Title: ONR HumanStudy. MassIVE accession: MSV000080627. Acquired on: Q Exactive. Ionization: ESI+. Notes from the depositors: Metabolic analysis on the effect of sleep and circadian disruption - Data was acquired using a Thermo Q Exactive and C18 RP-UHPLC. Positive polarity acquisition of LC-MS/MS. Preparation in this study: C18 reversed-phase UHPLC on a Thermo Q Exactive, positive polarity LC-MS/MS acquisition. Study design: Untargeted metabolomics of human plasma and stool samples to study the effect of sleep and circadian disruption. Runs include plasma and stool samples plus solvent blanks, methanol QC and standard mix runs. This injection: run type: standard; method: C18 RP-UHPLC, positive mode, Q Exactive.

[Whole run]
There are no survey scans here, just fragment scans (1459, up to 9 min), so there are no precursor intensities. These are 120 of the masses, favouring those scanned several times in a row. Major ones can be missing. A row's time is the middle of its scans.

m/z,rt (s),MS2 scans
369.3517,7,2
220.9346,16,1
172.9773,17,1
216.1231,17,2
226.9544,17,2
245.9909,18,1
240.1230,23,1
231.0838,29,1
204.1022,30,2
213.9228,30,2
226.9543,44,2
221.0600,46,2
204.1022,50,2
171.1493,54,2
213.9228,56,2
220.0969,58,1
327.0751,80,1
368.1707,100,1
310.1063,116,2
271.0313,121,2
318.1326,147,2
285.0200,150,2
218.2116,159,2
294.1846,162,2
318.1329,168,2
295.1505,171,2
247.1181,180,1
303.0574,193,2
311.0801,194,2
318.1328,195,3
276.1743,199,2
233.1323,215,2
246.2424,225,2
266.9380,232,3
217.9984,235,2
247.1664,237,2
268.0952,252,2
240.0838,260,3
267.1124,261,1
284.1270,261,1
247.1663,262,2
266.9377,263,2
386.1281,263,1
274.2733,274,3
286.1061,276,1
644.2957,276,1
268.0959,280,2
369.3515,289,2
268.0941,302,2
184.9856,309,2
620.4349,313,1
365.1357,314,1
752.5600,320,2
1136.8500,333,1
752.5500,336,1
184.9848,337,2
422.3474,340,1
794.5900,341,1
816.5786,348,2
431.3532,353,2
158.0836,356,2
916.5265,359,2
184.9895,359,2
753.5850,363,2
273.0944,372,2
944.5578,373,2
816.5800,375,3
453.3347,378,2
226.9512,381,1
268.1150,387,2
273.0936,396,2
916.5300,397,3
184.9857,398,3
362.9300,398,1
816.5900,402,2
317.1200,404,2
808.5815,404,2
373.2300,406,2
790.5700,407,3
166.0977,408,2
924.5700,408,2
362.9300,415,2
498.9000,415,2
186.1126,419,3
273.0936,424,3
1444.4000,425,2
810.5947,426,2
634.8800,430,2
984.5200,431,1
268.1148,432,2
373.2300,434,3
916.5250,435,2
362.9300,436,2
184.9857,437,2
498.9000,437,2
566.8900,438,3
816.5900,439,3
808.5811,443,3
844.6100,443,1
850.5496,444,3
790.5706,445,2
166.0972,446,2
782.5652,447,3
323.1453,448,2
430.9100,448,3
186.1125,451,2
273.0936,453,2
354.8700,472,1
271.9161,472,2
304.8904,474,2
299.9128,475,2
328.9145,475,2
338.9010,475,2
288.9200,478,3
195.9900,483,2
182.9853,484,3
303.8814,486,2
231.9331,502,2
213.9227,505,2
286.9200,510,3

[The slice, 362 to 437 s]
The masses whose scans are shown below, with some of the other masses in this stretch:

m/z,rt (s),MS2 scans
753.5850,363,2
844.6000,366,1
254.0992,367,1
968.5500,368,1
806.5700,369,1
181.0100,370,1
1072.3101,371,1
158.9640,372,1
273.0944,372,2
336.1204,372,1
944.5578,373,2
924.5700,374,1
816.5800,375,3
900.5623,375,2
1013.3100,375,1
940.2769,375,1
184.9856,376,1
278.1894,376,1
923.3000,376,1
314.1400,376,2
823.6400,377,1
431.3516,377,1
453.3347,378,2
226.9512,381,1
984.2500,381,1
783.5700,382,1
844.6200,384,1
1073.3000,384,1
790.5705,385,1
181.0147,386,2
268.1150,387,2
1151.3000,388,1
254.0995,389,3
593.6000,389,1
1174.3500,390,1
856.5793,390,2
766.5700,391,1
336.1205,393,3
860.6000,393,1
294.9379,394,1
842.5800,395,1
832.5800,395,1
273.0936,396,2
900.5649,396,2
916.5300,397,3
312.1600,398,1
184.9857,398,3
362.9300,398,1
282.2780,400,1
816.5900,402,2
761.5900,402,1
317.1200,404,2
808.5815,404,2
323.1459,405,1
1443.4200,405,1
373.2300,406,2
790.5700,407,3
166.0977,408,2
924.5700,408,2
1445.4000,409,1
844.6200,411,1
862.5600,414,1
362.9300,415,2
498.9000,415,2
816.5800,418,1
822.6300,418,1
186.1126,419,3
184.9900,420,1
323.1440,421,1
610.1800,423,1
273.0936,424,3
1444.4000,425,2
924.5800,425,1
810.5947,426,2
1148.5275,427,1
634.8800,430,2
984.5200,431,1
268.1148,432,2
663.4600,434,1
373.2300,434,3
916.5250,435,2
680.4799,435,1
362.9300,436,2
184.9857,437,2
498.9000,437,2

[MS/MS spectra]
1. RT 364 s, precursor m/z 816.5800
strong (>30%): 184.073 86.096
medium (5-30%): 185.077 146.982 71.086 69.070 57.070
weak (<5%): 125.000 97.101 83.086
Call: Tentative composition C46H84NNaO7P+. Class: Glycerophospholipids.
Peak formulas, by exact mass:
- 146.982 C2H5NaO4P+
- 86.096 C5H12N+
- 83.086 C6H11+
- 71.086 C5H11+
- 69.070 C5H9+
- 57.070 C4H9+

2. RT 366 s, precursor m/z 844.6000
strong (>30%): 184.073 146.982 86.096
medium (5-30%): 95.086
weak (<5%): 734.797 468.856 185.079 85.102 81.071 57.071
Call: Formula: undetermined. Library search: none.

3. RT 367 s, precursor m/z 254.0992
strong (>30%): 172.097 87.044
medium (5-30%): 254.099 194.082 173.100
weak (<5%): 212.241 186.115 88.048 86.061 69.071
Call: [M+Na]+ of C10H17NO5; best candidate, uncertain: 2-[acetyl(2-acetyloxyethyl)amino]ethyl acetate, CC(=O)OCCN(CCOC(C)=O)C(C)=O. Class: Carboxylic acids and derivatives.
Chance of each structure for C10H17NO5 [M+Na]+:
- 2-[acetyl(2-acetyloxyethyl)amino]ethyl acetate, CC(=O)OCCN(CCOC(C)=O)C(C)=O (65%)
- something else (35%)
Peak formulas, by exact mass:
- 254.099 C10H17NNaO5+ (precursor)
- 194.082 C10H12NO3+
- 172.097 C8H14NO3+ loss of C2H3NaO2
- 87.044 C4H7O2+ loss of C6H10NNaO3
- 86.061 C4H8NO+ loss of C6H9NaO4

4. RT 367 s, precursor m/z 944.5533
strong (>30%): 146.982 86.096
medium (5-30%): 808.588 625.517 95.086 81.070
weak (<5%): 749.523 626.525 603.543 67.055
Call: Formula: undetermined. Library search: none.

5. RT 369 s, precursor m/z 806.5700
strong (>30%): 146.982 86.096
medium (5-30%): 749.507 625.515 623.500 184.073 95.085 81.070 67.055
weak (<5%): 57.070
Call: C44H82NNaO8P+; most likely C44H82NO8P as [M+Na]+. No structure assigned.
Peak formulas, by exact mass:
- 749.507 C41H75NaO8P+ loss of C3H7N
- 146.982 C2H5NaO4P+
- 95.085 C7H11+
- 86.096 C5H12N+
- 81.070 C6H9+
- 67.055 C5H7+
- 57.070 C4H9+

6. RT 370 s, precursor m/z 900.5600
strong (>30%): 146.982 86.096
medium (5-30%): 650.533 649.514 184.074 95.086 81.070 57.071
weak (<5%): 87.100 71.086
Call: Formula: undetermined. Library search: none.

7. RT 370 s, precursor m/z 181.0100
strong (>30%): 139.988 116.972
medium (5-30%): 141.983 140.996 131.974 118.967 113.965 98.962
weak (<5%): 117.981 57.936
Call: Likely inorganic or metal-containing ion.

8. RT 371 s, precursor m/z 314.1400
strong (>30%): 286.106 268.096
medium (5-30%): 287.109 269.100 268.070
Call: [M+H]+ of C18H19NO4: Coumarin 314, CCOC(=O)c1cc2cc3c4c(c2oc1=O)CCCN4CCC3.
Chance of each structure for C18H19NO4 [M+H]+:
- Coumarin 314, CCOC(=O)c1cc2cc3c4c(c2oc1=O)CCCN4CCC3 (93%)
- something else (7%)
Peak formulas, by exact mass:
- 286.106 C16H16NO4+ loss of C2H4
- 268.096 C16H14NO3+ loss of C2H6O

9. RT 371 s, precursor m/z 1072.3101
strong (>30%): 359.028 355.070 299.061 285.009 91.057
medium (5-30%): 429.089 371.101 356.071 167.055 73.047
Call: Likely siloxane background ion.

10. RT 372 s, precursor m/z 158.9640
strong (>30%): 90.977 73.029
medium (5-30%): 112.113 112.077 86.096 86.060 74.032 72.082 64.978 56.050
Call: Likely salt cluster ion. A better scan would help confirm this.

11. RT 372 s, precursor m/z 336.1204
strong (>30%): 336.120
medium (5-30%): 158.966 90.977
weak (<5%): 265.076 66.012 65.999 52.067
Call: The ion is C18H19NNaO4+. Another ion of the same compound would help confirm this.

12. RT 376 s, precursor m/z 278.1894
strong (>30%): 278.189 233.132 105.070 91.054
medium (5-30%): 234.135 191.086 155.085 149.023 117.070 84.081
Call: The ion is C20H24N+. Class: Dibenzocycloheptenes.
Peak formulas, by exact mass:
- 278.189 C20H24N+ (precursor)
- 233.132 C18H17+ loss of C2H7N
- 191.086 C15H11+ loss of C5H13N
- 155.085 C12H11+ loss of C8H13N
- 117.070 C9H9+ loss of C11H15N
- 105.070 C8H9+ loss of C12H15N
- 91.054 C7H7+ loss of C13H17N
- 84.081 C5H10N+ loss of C15H14

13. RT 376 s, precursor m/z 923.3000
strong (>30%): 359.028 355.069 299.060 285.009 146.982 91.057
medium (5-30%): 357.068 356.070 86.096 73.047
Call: Likely siloxane background ion.

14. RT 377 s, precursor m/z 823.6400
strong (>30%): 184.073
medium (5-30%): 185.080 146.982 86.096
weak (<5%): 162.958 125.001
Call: A weak lead: PC O-40:5, C48H88NO7P, [M+H]+. What was isolated is the M+1 isotope of that ion.

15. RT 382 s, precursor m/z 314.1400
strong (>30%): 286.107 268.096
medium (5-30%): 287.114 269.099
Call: [M+H]+ of C18H19NO4: Coumarin 314, CCOC(=O)c1cc2cc3c4c(c2oc1=O)CCCN4CCC3. Class: Coumarins and derivatives.
Chance of each structure for C18H19NO4 [M+H]+:
- Coumarin 314, CCOC(=O)c1cc2cc3c4c(c2oc1=O)CCCN4CCC3 (94%)
- something else (6%)
Peak formulas, by exact mass:
- 286.107 C16H16NO4+ loss of C2H4
- 268.096 C16H14NO3+ loss of C2H6O

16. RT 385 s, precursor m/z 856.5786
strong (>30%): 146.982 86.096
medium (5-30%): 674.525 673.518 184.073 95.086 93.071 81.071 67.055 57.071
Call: Lipid PC 40:6 (C48H84NO8P, [M+Na]+); chains and positions are not fixed.
Peak formulas, by exact mass:
- 146.982 C2H5NaO4P+
- 95.086 C7H11+
- 93.071 C7H9+
- 86.096 C5H12N+
- 81.071 C6H9+
- 67.055 C5H7+
- 57.071 C4H9+

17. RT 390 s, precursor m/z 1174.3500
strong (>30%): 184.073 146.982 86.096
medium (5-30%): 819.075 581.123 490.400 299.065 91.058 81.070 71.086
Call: Formula: undetermined. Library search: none.

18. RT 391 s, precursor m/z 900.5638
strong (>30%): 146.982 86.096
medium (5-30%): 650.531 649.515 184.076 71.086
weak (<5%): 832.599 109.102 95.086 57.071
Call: Tentative composition C49H84NNaO10P+. Another ion of the same compound would help confirm this.
Peak formulas, by exact mass:
- 184.076 C12H10NO+
- 146.982 C2H5NaO4P+
- 109.102 C8H13+
- 95.086 C7H11+
- 86.096 C5H12N+
- 71.086 C5H11+
- 57.071 C4H9+

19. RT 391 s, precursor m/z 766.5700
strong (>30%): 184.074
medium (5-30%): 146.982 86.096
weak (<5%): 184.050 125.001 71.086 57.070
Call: Tentative composition C44H81NO7P+. Class: Glycerophospholipids.
Peak formulas, by exact mass:
- 184.074 C5H15NO4P+
- 86.096 C5H12N+
- 57.070 C4H9+

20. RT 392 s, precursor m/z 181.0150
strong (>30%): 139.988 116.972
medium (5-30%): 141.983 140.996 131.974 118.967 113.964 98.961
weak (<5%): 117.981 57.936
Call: Likely inorganic or metal-containing ion.

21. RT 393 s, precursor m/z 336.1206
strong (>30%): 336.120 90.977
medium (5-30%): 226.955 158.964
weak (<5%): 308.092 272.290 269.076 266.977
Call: The ion is C18H19NNaO4+. Another ion of the same compound would help confirm this.

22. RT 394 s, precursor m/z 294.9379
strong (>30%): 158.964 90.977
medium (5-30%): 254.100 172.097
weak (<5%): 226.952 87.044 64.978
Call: Likely salt cluster ion.

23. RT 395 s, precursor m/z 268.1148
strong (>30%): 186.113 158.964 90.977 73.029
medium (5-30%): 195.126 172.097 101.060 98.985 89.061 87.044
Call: Formula: undetermined. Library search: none.

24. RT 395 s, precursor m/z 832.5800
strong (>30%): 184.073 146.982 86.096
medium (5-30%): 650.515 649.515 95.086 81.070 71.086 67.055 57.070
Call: C46H84NNaO8P+; most likely C46H84NO8P as [M+Na]+. No structure assigned. Class: Glycerophospholipids.
Peak formulas, by exact mass:
- 146.982 C2H5NaO4P+
- 95.086 C7H11+
- 86.096 C5H12N+
- 81.070 C6H9+
- 71.086 C5H11+
- 67.055 C5H7+
- 57.070 C4H9+

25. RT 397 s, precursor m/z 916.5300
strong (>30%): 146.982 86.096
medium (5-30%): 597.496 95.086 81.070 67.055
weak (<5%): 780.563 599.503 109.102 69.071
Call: Formula: undetermined. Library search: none.

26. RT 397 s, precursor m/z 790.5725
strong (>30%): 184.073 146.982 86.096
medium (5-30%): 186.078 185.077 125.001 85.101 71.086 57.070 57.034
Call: Tentative composition C44H82NNaO7P+. Class: Glycerophospholipids.
Peak formulas, by exact mass:
- 146.982 C2H5NaO4P+
- 86.096 C5H12N+
- 85.101 C6H13+
- 71.086 C5H11+
- 57.070 C4H9+
- 57.034 C3H5O+

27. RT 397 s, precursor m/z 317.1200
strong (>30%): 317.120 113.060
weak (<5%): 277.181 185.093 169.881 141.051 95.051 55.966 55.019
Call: C12H22NaO8+; most likely C12H22O8 as [M+Na]+. No structure assigned. Another ion of the same compound would help confirm this.
Peak formulas, by exact mass:
- 317.120 C12H22NaO8+ (precursor)
- 113.060 C6H9O2+
- 55.019 C3H3O+

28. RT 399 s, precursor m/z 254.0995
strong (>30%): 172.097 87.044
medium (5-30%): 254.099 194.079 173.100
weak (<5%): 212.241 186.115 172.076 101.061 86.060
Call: [M+Na]+ of C10H17NO5; best candidate, uncertain: 2-[acetyl(2-acetyloxyethyl)amino]ethyl acetate, CC(=O)OCCN(CCOC(C)=O)C(C)=O. Class: Carboxylic acids and derivatives.
Chance of each structure for C10H17NO5 [M+Na]+:
- 2-[acetyl(2-acetyloxyethyl)amino]ethyl acetate, CC(=O)OCCN(CCOC(C)=O)C(C)=O (65%)
- something else (35%)
Peak formulas, by exact mass:
- 254.099 C10H17NNaO5+ (precursor)
- 194.079 C8H13NNaO3+ loss of C2H4O2
- 172.097 C8H14NO3+ loss of C2H3NaO2
- 87.044 C4H7O2+ loss of C6H10NNaO3

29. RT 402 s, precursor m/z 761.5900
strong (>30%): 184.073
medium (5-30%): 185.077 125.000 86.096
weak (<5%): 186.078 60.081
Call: A weak lead: PC 34:1, C42H82NO8P, [M+H]+. What was isolated is the M+1 isotope of that ion.

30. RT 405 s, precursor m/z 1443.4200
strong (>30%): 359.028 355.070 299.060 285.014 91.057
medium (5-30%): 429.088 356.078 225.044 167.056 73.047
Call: Likely siloxane background ion.

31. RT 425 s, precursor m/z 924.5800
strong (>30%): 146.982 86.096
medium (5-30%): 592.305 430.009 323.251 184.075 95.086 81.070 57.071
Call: Formula: undetermined. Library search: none.

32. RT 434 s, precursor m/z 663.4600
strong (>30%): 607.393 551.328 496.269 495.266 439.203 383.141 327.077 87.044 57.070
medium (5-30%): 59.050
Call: [M+H]+ of C42H63O4P; best candidate, uncertain: Tris(2,4-di-tert-butylphenyl)phosphate, CC(C)(C)c1ccc(OP(=O)(Oc2ccc(C(C)(C)C)cc2C(C)(C)C)Oc2ccc(C(C)(C)C)cc2C(C)(C)C)c(C(C)(C)C)c1. Class: Organic phosphoric acids and derivatives.
Chance of each structure for C42H63O4P [M+H]+:
- Tris(2,4-di-tert-butylphenyl)phosphate, CC(C)(C)c1ccc(OP(=O)(Oc2ccc(C(C)(C)C)cc2C(C)(C)C)Oc2ccc(C(C)(C)C)cc2C(C)(C)C)c(C(C)(C)C)c1 (62%)
- something else (38%)
Peak formulas, by exact mass:
- 607.393 C38H56O4P+ loss of C4H8
- 551.328 C34H48O4P+ loss of C8H16
- 495.266 C30H40O4P+ loss of C12H24
- 439.203 C26H32O4P+
- 383.141 C22H24O4P+
- 327.077 C18H16O4P+
- 59.050 C3H7O+
- 57.070 C4H9+

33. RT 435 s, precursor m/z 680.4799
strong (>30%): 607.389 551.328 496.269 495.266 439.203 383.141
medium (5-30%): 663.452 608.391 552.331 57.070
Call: The ion is C42H67NO4P+. Class: Organic phosphoric acids and derivatives.
Peak formulas, by exact mass:
- 663.452 C42H64O4P+ loss of NH3
- 608.391 C37H55NO4P+ loss of C5H12
- 607.389 C38H56O4P+ loss of C4H11N
- 551.328 C34H48O4P+ loss of C8H19N
- 495.266 C30H40O4P+ loss of C12H27N
- 439.203 C26H32O4P+
- 383.141 C22H24O4P+
- 57.070 C4H9+

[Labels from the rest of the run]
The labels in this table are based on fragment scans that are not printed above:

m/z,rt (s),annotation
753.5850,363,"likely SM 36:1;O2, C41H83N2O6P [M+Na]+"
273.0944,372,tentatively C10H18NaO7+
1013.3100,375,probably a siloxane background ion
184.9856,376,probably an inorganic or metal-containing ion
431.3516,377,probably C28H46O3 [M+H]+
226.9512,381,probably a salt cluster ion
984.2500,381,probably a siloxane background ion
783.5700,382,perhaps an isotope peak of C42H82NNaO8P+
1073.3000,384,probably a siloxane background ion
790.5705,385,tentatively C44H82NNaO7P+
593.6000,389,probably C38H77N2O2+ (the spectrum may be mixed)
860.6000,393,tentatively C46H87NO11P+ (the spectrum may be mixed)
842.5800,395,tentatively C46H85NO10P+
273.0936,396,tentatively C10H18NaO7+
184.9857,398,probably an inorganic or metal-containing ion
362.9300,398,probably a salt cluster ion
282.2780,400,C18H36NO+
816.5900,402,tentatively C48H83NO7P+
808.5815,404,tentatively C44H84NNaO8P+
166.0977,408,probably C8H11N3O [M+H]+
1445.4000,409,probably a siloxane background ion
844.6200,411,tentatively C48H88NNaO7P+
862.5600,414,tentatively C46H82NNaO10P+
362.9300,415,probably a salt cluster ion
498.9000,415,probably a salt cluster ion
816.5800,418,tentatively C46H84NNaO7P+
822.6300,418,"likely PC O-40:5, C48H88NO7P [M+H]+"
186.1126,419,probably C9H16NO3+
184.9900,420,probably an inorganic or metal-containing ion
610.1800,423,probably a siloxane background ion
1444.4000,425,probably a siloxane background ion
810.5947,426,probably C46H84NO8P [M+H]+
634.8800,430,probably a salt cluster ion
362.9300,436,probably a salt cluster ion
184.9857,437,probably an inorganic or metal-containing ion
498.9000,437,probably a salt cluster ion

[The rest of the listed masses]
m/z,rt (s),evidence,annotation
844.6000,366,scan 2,unassigned
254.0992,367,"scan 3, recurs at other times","tentatively 2-[acetyl(2-acetyloxyethyl)amino]ethyl acetate, C10H17NO5 [M+Na]+, usually a lab contaminant (perhaps background, or a peak's tail)"
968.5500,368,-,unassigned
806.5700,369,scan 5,probably C44H82NO8P [M+Na]+
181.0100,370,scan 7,probably an inorganic or metal-containing ion
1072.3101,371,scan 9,probably a siloxane background ion
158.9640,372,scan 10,probably a salt cluster ion
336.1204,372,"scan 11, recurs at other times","probably C18H19NNaO4+ (perhaps background, or a peak's tail)"
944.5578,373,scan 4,unassigned
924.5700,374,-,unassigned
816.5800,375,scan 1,tentatively C46H84NNaO7P+
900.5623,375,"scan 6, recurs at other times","unassigned (perhaps background, or a peak's tail)"
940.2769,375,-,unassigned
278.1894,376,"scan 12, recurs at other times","C20H24N+ (perhaps background, or a peak's tail)"
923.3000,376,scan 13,probably a siloxane background ion
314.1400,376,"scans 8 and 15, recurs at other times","Coumarin 314, C18H19NO4 [M+H]+, usually a lab contaminant (perhaps background, or a peak's tail)"
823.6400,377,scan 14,perhaps an isotope peak of C48H89NO7P+
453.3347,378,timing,probably [M+Na]+ of the molecule that gives 431.3516 (C28H46O3)
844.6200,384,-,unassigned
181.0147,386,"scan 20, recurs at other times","probably an inorganic or metal-containing ion (perhaps background, or a peak's tail)"
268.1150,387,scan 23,unassigned
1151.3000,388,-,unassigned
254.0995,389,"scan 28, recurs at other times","tentatively 2-[acetyl(2-acetyloxyethyl)amino]ethyl acetate, C10H17NO5 [M+Na]+, usually a lab contaminant (perhaps background, or a peak's tail)"
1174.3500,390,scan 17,unassigned
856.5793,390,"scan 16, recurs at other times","PC 40:6, C48H84NO8P [M+Na]+ (perhaps background, or a peak's tail)"
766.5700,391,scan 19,tentatively C44H81NO7P+
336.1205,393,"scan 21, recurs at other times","probably C18H19NNaO4+ (perhaps background, or a peak's tail)"
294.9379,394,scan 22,probably a salt cluster ion
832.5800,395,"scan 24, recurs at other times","probably C46H84NO8P [M+Na]+ (perhaps background, or a peak's tail)"
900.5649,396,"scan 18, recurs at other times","tentatively C49H84NNaO10P+ (perhaps background, or a peak's tail)"
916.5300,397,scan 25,unassigned
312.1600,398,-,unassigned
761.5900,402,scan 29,perhaps an isotope peak of C42H83NO8P+
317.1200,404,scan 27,probably C12H22O8 [M+Na]+
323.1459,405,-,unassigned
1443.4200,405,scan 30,probably a siloxane background ion
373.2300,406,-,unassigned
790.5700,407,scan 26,tentatively C44H82NNaO7P+
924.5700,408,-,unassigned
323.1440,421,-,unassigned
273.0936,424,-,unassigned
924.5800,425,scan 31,unassigned
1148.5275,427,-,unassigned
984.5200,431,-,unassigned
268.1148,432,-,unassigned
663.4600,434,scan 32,"tentatively Tris(2,4-di-tert-butylphenyl)phosphate, C42H63O4P [M+H]+, usually a lab contaminant"
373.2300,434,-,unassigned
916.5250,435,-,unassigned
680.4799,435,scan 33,C42H67NO4P+

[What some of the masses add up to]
- At 377 s, 2 masses probably come from one molecule, C28H46O3: 431.3516 [M+H]+ and 453.3347 [M+Na]+.